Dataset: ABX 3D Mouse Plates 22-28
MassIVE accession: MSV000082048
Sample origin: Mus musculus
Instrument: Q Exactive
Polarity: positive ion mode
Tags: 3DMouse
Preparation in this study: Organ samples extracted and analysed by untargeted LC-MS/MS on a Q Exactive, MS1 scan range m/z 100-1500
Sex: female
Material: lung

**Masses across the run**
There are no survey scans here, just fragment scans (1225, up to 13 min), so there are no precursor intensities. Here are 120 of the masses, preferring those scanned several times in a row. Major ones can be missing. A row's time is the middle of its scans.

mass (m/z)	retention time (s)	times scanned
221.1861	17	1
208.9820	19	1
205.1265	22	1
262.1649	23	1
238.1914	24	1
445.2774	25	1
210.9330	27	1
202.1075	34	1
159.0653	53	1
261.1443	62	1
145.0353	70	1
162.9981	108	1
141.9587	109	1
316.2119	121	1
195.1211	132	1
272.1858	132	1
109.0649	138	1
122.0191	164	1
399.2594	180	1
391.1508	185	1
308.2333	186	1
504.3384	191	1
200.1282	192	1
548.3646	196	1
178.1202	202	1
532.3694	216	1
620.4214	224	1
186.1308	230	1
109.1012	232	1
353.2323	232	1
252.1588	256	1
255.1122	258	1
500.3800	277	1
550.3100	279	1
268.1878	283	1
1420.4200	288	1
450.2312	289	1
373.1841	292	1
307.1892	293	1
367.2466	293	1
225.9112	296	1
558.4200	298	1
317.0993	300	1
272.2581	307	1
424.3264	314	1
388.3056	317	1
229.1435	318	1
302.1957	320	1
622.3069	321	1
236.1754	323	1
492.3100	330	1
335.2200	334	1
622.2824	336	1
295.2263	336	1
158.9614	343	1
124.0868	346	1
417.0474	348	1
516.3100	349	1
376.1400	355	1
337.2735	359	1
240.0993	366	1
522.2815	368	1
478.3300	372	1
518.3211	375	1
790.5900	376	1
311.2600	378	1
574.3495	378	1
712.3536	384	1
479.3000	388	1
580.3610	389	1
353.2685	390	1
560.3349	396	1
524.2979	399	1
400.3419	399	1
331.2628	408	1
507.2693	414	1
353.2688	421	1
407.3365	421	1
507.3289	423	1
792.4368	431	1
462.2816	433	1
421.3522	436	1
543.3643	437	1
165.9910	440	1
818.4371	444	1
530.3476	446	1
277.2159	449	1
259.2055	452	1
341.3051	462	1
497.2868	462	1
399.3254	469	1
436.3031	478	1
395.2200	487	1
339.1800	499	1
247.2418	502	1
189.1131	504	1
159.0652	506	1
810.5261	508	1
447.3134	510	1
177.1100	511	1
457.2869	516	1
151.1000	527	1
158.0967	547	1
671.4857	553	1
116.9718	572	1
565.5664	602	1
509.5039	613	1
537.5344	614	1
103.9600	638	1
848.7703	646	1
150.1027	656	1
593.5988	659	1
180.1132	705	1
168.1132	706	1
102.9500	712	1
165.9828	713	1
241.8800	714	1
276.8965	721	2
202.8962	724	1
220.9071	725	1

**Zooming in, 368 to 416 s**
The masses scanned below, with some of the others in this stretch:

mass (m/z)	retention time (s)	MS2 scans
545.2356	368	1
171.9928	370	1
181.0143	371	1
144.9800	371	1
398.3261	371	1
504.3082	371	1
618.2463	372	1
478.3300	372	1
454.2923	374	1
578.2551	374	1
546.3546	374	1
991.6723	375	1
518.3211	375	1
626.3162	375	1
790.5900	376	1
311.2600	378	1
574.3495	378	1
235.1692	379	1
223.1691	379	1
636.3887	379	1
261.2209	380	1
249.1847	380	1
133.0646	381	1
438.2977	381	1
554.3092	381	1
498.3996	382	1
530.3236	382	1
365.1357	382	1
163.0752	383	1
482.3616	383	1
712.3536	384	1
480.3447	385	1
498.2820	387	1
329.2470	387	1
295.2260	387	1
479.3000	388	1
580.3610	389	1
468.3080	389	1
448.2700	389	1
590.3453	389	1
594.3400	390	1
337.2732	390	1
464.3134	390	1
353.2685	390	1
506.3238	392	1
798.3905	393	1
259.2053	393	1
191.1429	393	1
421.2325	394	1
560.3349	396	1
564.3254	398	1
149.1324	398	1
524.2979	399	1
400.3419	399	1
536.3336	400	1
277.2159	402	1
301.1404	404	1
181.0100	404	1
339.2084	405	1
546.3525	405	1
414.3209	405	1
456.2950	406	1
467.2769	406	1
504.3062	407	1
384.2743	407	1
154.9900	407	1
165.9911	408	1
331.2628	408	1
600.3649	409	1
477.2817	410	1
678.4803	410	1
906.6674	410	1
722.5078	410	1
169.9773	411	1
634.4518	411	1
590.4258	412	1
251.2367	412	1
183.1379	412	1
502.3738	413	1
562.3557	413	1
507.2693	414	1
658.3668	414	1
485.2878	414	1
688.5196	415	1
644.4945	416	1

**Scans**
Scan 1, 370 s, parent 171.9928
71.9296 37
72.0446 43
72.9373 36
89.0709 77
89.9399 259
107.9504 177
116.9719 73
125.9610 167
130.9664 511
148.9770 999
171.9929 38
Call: Likely inorganic or metal-containing ion. Confidence 0.80.

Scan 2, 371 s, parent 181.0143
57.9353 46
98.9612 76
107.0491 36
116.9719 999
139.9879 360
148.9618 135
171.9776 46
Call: Likely inorganic or metal-containing ion. Confidence 0.80.

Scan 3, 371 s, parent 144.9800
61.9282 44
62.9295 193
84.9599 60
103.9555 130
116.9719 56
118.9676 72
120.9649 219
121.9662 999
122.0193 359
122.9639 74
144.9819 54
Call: Likely inorganic or metal-containing ion. Confidence 0.80.

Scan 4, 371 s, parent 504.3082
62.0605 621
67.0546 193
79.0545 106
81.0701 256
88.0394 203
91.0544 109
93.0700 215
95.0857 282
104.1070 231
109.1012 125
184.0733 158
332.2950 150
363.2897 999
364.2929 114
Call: The ion is C25H47NO7P+. Confidence 1.00.
Annotated peaks:
62.0605: C2H8NO+
67.0546: C5H7+
79.0545: C6H7+
81.0701: C6H9+
88.0394: C3H6NO2+
91.0544: C7H7+
93.0700: C7H9+
95.0857: C7H11+
104.1070: C5H14NO+
109.1012: C8H13+
184.0733: C5H15NO4P+
332.2950: C22H38NO+ (loss of C3H9O6P)
363.2897: C23H39O3+ (loss of C2H8NO4P)

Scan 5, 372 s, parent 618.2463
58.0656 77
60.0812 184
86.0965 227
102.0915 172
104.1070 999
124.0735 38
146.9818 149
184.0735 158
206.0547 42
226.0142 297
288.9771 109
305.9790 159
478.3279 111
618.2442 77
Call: Fragments with one fitting formula: 104.1070 C5H14NO+, 102.0915 C5H12NO+, 86.0965 C5H12N+, 60.0812 C3H10N+, 58.0656 C3H8N+. Commonly read as 104.1070 (choline), though other structures fit.

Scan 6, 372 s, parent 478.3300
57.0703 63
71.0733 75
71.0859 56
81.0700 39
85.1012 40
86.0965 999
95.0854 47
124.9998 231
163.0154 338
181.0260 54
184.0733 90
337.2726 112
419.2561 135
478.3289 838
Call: Probably LPC 16:0, C24H50NO7P, as [M+H-H2O]+. Confidence 0.81.
Annotated peaks:
57.0703: C4H9+
71.0859: C5H11+
85.1012: C6H13+
86.0965: C5H12N+
95.0854: C7H11+
124.9998: C2H6O4P+
163.0154: C5H8O4P+
181.0260: C5H10O5P+
184.0733: C5H15NO4P+
337.2726: C21H37O3+
419.2561: C21H40O6P+ (loss of C3H9N)
478.3289: C24H49NO6P+ (precursor)

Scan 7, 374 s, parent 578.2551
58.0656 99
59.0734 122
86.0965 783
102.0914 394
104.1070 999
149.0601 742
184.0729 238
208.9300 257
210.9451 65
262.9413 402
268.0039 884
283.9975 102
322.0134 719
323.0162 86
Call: Fragments with one fitting formula: 104.1070 C5H14NO+, 102.0914 C5H12NO+, 86.0965 C5H12N+, 58.0656 C3H8N+. Commonly read as 104.1070 (choline), though other structures fit.

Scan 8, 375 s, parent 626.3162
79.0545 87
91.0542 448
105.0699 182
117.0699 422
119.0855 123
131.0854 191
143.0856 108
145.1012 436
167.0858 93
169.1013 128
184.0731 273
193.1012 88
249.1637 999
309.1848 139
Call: Best ion formula, uncertain: C31H48NO12+. Confidence 0.78.
Annotated peaks:
79.0545: C6H7+
91.0542: C7H7+
105.0699: C8H9+
117.0699: C9H9+
119.0855: C9H11+
131.0854: C10H11+
143.0856: C11H11+
145.1012: C11H13+
167.0858: C13H11+
169.1013: C13H13+
193.1012: C15H13+
249.1637: C19H21+
309.1848: C21H25O2+

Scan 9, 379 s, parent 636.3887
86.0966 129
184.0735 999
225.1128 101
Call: Best ion formula, uncertain: C31H59NO10P+. Another ion of the same compound would help confirm this. Confidence 0.63.
Annotated peaks:
86.0966: C5H12N+
184.0735: C5H15NO4P+
225.1128: C12H17O4+

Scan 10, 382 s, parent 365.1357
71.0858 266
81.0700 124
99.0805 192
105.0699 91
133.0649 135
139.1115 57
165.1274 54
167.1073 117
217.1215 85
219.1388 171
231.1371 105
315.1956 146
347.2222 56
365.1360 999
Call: Best ion formula, uncertain: C20H22NaO5+. Confidence 0.52.
Annotated peaks:
71.0858: C5H11+
81.0700: C6H9+
99.0805: C6H11O+
105.0699: C8H9+
133.0649: C9H9O+
139.1115: C9H15O+
165.1274: C11H17O+
167.1073: C10H15O2+ (loss of C10H7NaO3)
217.1215: C14H17O2+ (loss of C6H5NaO3)
219.1388: C14H19O2+ (loss of C6H3NaO3)
231.1371: C15H19O2+ (loss of C5H3NaO3)
365.1360: C20H22NaO5+ (precursor)

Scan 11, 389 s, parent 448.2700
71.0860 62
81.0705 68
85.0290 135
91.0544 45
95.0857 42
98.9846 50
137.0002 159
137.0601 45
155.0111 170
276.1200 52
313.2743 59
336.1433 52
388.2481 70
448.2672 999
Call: Mass differences fit C2H4O2 to 388.2481. Fragments with one fitting formula: 137.0601 C8H9O2+, 95.0857 C7H11+, 91.0544 C7H7+, 85.0290 C4H5O2+, 81.0705 C6H9+, 71.0860 C5H11+. Commonly read as 91.0544 (benzyl or tropylium), though other structures fit.

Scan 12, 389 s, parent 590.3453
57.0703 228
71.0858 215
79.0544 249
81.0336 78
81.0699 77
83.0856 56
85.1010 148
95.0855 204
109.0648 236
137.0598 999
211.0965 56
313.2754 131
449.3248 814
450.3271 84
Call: Ion C29H53NO9P+, likely [M+H]+ of C29H52NO9P; structure open. Confidence 0.97. Class: Glycerophospholipids.
Annotated peaks:
57.0703: C4H9+
71.0858: C5H11+
79.0544: C6H7+
81.0336: C5H5O+
81.0699: C6H9+
83.0856: C6H11+
85.1010: C6H13+
95.0855: C7H11+
109.0648: C7H9O+
137.0598: C8H9O2+
211.0965: C11H15O4+
313.2754: C22H35N+•
449.3248: C27H45O5+ (loss of C2H8NO4P)
Possible structures for C29H52NO9P [M+H]+ (probability):
CCCCCCCCCCCCCCCC(=O)OCC(COP(=O)(O)OCCN)OC(=O)CCCc1ccco1 (in silico): 0.17
none of these: 0.83

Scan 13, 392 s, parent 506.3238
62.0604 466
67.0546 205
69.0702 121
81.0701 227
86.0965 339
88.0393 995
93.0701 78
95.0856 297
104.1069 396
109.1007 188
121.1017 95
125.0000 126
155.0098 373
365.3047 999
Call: The ion is C25H49NO7P+. Confidence 0.99.
Annotated peaks:
62.0604: C2H8NO+
67.0546: C5H7+
69.0702: C5H9+
81.0701: C6H9+
86.0965: C5H12N+
88.0393: C3H6NO2+
93.0701: C7H9+
95.0856: C7H11+
104.1069: C5H14NO+
109.1007: C8H13+
121.1017: C9H13+
125.0000: C2H6O4P+
155.0098: C3H8O5P+
365.3047: C23H41O3+ (loss of C2H8NO4P)

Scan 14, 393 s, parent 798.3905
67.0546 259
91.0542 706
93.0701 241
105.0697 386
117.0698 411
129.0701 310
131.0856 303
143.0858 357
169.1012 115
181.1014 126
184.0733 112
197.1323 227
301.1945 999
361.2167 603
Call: Best ion formula, uncertain: C39H60NO16+. Confidence 0.70.
Annotated peaks:
67.0546: C5H7+
91.0542: C7H7+
93.0701: C7H9+
105.0697: C8H9+
117.0698: C9H9+
129.0701: C10H9+
131.0856: C10H11+
143.0858: C11H11+
169.1012: C13H13+
181.1014: C14H13+
197.1323: C15H17+
301.1945: C23H25+
361.2167: C25H29O2+

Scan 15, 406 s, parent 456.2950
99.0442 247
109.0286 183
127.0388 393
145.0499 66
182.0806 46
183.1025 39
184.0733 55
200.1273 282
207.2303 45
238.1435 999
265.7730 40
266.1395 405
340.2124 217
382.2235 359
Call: Best ion formula, uncertain: C24H42NO7+. Confidence 0.77.
Annotated peaks:
99.0442: C5H7O2+
109.0286: C6H5O2+
127.0388: C6H7O3+
145.0499: C6H9O4+
182.0806: C9H12NO3+
200.1273: C10H18NO3+
238.1435: C13H20NO3+
266.1395: C14H20NO4+ (loss of C10H22O3)
340.2124: C18H30NO5+ (loss of C6H12O2)
382.2235: C20H32NO6+ (loss of C4H10O)

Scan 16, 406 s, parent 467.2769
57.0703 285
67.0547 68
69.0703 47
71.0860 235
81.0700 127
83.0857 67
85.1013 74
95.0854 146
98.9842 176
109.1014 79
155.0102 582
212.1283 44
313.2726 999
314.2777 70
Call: Best ion formula, uncertain: C22H44O8P+. Confidence 0.68. Class: Glycerophospholipids.
Annotated peaks:
57.0703: C4H9+
67.0547: C5H7+
69.0703: C5H9+
71.0860: C5H11+
81.0700: C6H9+
83.0857: C6H11+
85.1013: C6H13+
95.0854: C7H11+
98.9842: H4O4P+
109.1014: C8H13+
155.0102: C3H8O5P+
313.2726: C19H37O3+ (loss of C3H7O5P)

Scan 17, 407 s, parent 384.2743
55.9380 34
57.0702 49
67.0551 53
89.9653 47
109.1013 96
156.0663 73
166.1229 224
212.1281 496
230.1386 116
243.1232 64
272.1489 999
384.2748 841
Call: Best ion formula, uncertain: C21H38NO5+. Confidence 0.62.
Annotated peaks:
57.0702: C4H9+
67.0551: C5H7+
109.1013: C8H13+
156.0663: C7H10NO3+
166.1229: C10H16NO+
212.1281: C11H18NO3+ (loss of C10H20O2)
230.1386: C11H20NO4+ (loss of C10H18O)
243.1232: C12H19O5+ (loss of C9H19N)
272.1489: C13H22NO5+ (loss of C8H16)
384.2748: C21H38NO5+ (precursor)

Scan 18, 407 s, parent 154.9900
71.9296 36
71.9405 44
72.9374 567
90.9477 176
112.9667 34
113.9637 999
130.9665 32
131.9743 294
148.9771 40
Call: Likely inorganic or metal-containing ion. Confidence 0.80.

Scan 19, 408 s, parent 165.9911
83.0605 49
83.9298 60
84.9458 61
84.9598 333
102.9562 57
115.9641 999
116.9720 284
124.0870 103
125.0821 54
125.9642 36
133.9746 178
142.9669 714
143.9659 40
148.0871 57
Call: Likely inorganic or metal-containing ion. Confidence 0.80.

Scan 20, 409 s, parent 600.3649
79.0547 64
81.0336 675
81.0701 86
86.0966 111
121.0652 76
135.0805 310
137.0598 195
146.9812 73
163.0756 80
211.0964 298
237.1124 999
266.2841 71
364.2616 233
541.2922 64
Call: Ion C29H56NNaO8P+, likely [M+Na]+ of C29H56NO8P; structure open. A better scan would help confirm this. Confidence 0.82.
Annotated peaks:
79.0547: C6H7+
81.0336: C5H5O+
81.0701: C6H9+
86.0966: C5H12N+
121.0652: C8H9O+
135.0805: C9H11O+
137.0598: C8H9O2+
146.9812: C2H5NaO4P+
163.0756: C10H11O2+
211.0964: C11H15O4+
237.1124: C13H17O4+
266.2841: C18H36N+
364.2616: C18H39NO4P+
541.2922: C26H47NaO8P+ (loss of C3H9N)

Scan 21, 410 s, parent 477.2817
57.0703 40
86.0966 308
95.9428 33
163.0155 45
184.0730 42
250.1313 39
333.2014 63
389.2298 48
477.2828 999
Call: Fragments with one fitting formula: 86.0966 C5H12N+, 57.0703 C4H9+.

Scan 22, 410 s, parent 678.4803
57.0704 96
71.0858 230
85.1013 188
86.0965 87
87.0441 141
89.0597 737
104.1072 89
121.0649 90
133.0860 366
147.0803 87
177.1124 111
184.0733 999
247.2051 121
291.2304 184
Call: Fragments with one fitting formula: 133.0860 C6H13O3+, 121.0649 C8H9O+, 104.1072 C5H14NO+, 89.0597 C4H9O2+, 87.0441 C4H7O2+, 86.0965 C5H12N+, 85.1013 C6H13+, 71.0858 C5H11+, 57.0704 C4H9+. Commonly read as 133.0860 (polyethylene glycol unit), 89.0597 (polyethylene glycol unit), though other structures fit.

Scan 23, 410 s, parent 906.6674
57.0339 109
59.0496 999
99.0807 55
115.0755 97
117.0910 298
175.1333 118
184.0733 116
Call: Likely CC(O)COC(C)COC(C)COC(C)COC(C)COC(C)COC(C)COC(C)COC(C)COC(C)COC(C)COC(C)COC(C)COC(C)COC(C)CO (C45H92O16, [M+NH4]+). Confidence 0.77. Class: Organooxygen compounds.
Annotated peaks:
57.0339: C3H5O+
59.0496: C3H7O+
99.0807: C6H11O+
115.0755: C6H11O2+
117.0910: C6H13O2+
175.1333: C9H19O3+
Possible structures for C45H92O16 [M+NH4]+ (probability):
CC(O)COC(C)COC(C)COC(C)COC(C)COC(C)COC(C)COC(C)COC(C)COC(C)COC(C)COC(C)COC(C)COC(C)COC(C)CO: 0.77
none of these: 0.23

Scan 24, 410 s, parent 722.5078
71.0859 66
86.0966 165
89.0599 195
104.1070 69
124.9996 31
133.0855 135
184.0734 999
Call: The ion is best explained as C41H73NO7P+.
Annotated peaks:
71.0859: C5H11+
86.0966: C5H12N+
104.1070: C5H14NO+
184.0734: C5H15NO4P+

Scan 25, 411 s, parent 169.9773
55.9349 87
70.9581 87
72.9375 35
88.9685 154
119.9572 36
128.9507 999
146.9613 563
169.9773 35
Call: Likely inorganic or metal-containing ion. Confidence 0.80.

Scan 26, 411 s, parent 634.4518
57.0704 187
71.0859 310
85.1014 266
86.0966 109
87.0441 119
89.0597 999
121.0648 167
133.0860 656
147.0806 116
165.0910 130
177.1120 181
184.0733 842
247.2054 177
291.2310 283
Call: Fragments with one fitting formula: 133.0860 C6H13O3+, 121.0648 C8H9O+, 89.0597 C4H9O2+, 87.0441 C4H7O2+, 86.0966 C5H12N+, 85.1014 C6H13+, 71.0859 C5H11+, 57.0704 C4H9+. Commonly read as 133.0860 (polyethylene glycol unit), 89.0597 (polyethylene glycol unit), though other structures fit.

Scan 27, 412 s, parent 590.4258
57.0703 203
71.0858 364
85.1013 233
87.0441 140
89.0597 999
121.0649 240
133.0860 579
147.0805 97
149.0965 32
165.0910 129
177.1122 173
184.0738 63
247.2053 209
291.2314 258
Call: Ion C31H60NO9+, likely [M+NH4]+ of C31H56O9; structure open. Confidence 0.98.
Annotated peaks:
57.0703: C4H9+
71.0858: C5H11+
85.1013: C6H13+
87.0441: C4H7O2+
121.0649: C8H9O+
147.0805: C10H11O+
165.0910: C10H13O2+
247.2053: C17H27O+
291.2314: C19H31O2+
Possible structures for C31H56O9 [M+NH4]+ (probability):
CCCCCCCCCc1ccc(OCCOCCOCCOCCOCCOCCOCCOCCO)cc1: 0.42
CCCCCCC(C)(C)c1ccc(OCCOCCOCCOCCOCCOCCOCCOCCO)cc1: 0.07
CCC(C)CCC(CC)c1ccc(OCCOCCOCCOCCOCCOCCOCCOCCO)cc1: 0.03
none of these: 0.48

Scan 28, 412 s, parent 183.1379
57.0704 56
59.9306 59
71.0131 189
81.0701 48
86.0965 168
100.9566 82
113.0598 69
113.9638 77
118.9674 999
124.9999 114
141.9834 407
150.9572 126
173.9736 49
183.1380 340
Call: Fragments with one fitting formula: 113.0598 C6H9O2+, 71.0131 C3H3O2+, 57.0704 C4H9+.

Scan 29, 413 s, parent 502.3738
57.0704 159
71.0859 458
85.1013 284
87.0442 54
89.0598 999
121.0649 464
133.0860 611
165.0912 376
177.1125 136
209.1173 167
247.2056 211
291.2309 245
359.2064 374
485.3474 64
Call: Ion C27H52NO7+, likely [M+NH4]+ of C27H48O7; structure open. Confidence 0.97.
Annotated peaks:
57.0704: C4H9+
71.0859: C5H11+
85.1013: C6H13+
87.0442: C4H7O2+
121.0649: C8H9O+
165.0912: C10H13O2+
209.1173: C12H17O3+
247.2056: C17H27O+
359.2064: C18H31O7+ (loss of C9H21N)
485.3474: C27H49O7+ (loss of NH3)
Possible structures for C27H48O7 [M+NH4]+ (probability):
CCCCCCC(C)(C)c1ccc(OCCOCCOCCOCCOCCOCCO)cc1: 0.21
CCCCCCCCCc1ccc(OCCOCCOCCOCCOCCOCCO)cc1: 0.14
none of these: 0.65

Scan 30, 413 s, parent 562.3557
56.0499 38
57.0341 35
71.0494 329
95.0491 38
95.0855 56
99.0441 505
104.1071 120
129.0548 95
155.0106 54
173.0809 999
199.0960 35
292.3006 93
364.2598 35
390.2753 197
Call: Fragments with one fitting formula: 129.0548 C6H9O3+, 104.1071 C5H14NO+, 99.0441 C5H7O2+, 95.0855 C7H11+, 71.0494 C4H7O+. Ranked ion formulas (unconfirmed): C32H52NO5S+ 0.23.

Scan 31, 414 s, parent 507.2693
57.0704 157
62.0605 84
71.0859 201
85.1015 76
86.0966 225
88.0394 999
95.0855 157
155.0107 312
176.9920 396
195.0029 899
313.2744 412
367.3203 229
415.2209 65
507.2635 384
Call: Fragments with one fitting formula: 95.0855 C7H11+, 88.0394 C3H6NO2+, 86.0966 C5H12N+, 85.1015 C6H13+, 71.0859 C5H11+, 62.0605 C2H8NO+, 57.0704 C4H9+. Commonly read as 86.0966 (leucine or isoleucine immonium), though other structures fit.

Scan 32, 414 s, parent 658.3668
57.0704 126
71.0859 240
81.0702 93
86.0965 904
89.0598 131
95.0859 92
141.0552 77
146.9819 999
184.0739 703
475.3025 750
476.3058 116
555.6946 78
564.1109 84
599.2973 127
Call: Best ion formula, uncertain: C31H58NNaO10P+.
Annotated peaks:
57.0704: C4H9+
71.0859: C5H11+
81.0702: C6H9+
86.0965: C5H12N+
89.0598: C4H9O2+
95.0859: C7H11+
141.0552: C7H9O3+
146.9819: C2H5NaO4P+
599.2973: C28H49NaO10P+ (loss of C3H9N)

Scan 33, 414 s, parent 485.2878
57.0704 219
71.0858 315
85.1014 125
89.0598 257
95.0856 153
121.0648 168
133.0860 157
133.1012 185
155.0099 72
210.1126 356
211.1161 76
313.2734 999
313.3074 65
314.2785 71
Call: Probably LPG 16:0, C22H45O9P, as [M+H]+. Confidence 0.73.
Annotated peaks:
57.0704: C4H9+
71.0858: C5H11+
85.1014: C6H13+
89.0598: C4H9O2+
95.0856: C7H11+
121.0648: C8H9O+
133.0860: C6H13O3+
133.1012: C10H13+
155.0099: C3H8O5P+
313.2734: C19H37O3+ (loss of C3H9O6P)

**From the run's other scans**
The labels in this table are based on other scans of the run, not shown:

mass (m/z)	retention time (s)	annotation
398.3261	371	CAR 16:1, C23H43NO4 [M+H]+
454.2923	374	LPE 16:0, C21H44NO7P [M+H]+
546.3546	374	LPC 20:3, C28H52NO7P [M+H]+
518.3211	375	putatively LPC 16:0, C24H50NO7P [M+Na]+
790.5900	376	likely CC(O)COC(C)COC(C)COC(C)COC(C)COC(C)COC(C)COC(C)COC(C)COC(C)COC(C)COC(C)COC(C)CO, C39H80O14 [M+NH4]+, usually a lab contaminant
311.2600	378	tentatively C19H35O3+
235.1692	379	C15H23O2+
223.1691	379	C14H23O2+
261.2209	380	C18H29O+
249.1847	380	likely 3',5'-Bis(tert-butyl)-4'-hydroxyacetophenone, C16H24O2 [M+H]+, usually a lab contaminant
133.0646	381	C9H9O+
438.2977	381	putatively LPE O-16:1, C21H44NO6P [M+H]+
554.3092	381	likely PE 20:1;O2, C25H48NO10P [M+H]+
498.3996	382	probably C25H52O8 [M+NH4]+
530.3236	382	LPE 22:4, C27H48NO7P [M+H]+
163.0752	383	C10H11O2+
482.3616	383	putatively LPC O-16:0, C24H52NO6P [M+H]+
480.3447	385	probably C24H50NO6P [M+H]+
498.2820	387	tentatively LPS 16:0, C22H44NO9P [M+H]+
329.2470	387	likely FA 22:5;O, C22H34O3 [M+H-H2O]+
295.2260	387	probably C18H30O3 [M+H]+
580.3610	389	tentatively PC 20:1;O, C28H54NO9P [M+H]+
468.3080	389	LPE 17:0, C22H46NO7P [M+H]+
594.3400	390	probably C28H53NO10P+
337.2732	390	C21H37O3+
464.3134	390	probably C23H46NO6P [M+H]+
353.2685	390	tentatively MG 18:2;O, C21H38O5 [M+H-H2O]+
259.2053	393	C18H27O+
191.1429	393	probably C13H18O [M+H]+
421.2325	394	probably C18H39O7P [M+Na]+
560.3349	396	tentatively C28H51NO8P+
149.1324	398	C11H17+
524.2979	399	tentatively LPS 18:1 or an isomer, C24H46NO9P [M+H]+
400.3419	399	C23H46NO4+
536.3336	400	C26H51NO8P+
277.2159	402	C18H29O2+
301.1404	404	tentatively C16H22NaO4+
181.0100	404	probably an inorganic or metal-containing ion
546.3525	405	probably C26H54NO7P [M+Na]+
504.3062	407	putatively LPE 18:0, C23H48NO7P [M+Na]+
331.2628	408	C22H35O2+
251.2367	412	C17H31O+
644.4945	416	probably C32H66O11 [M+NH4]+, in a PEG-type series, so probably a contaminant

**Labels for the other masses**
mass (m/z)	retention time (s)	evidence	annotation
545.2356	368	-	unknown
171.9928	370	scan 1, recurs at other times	probably an inorganic or metal-containing ion (perhaps background, or a peak's tail)
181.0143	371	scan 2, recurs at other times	probably an inorganic or metal-containing ion (perhaps background, or a peak's tail)
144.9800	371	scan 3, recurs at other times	probably an inorganic or metal-containing ion (perhaps background, or a peak's tail)
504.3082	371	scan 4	C25H47NO7P+
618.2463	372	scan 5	unknown
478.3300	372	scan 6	likely LPC 16:0, C24H50NO7P [M+H-H2O]+
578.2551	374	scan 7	unknown
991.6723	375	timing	probably [2M+H]+ of the molecule that gives 518.3211 (putatively LPC 16:0)
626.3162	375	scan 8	tentatively C31H48NO12+
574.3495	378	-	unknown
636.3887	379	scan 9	tentatively C31H59NO10P+
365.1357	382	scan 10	tentatively C20H22NaO5+
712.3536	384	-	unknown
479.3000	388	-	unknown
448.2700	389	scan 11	unknown
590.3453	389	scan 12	probably C29H52NO9P [M+H]+
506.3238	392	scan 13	C25H49NO7P+
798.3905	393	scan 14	tentatively C39H60NO16+
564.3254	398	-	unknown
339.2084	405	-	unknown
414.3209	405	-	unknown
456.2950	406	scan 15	tentatively C24H42NO7+
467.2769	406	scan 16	tentatively C22H44O8P+
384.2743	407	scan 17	tentatively C21H38NO5+
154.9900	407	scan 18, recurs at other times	probably an inorganic or metal-containing ion (perhaps background, or a peak's tail)
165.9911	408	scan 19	probably an inorganic or metal-containing ion
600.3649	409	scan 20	probably C29H56NO8P [M+Na]+
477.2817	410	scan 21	unknown
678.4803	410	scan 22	unknown
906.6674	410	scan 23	likely CC(O)COC(C)COC(C)COC(C)COC(C)COC(C)COC(C)COC(C)COC(C)COC(C)COC(C)COC(C)COC(C)COC(C)COC(C)CO, C45H92O16 [M+NH4]+, usually a lab contaminant
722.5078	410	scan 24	C41H73NO7P+
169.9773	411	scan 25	probably an inorganic or metal-containing ion
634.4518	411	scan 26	unknown
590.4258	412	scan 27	probably C31H56O9 [M+NH4]+
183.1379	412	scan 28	unknown
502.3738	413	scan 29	probably C27H48O7 [M+NH4]+
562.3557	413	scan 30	unknown
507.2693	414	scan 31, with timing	probably [M+Na]+ of the molecule that gives 485.2878 (likely LPG 16:0)
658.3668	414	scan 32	tentatively C31H58NNaO10P+
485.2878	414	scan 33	likely LPG 16:0, C22H45O9P [M+H]+
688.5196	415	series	probably an ethoxylated polymer, in a series 44.026 Da apart in neutral mass

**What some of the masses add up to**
- At 375 s, 2 masses probably come from one molecule, putatively LPC 16:0 (C24H50NO7P): 518.3211 [M+Na]+ and 991.6723 [2M+H]+.
- At 414 s, 2 masses probably come from one molecule, likely LPG 16:0 (C22H45O9P): 485.2878 [M+H]+ and 507.2693 [M+Na]+.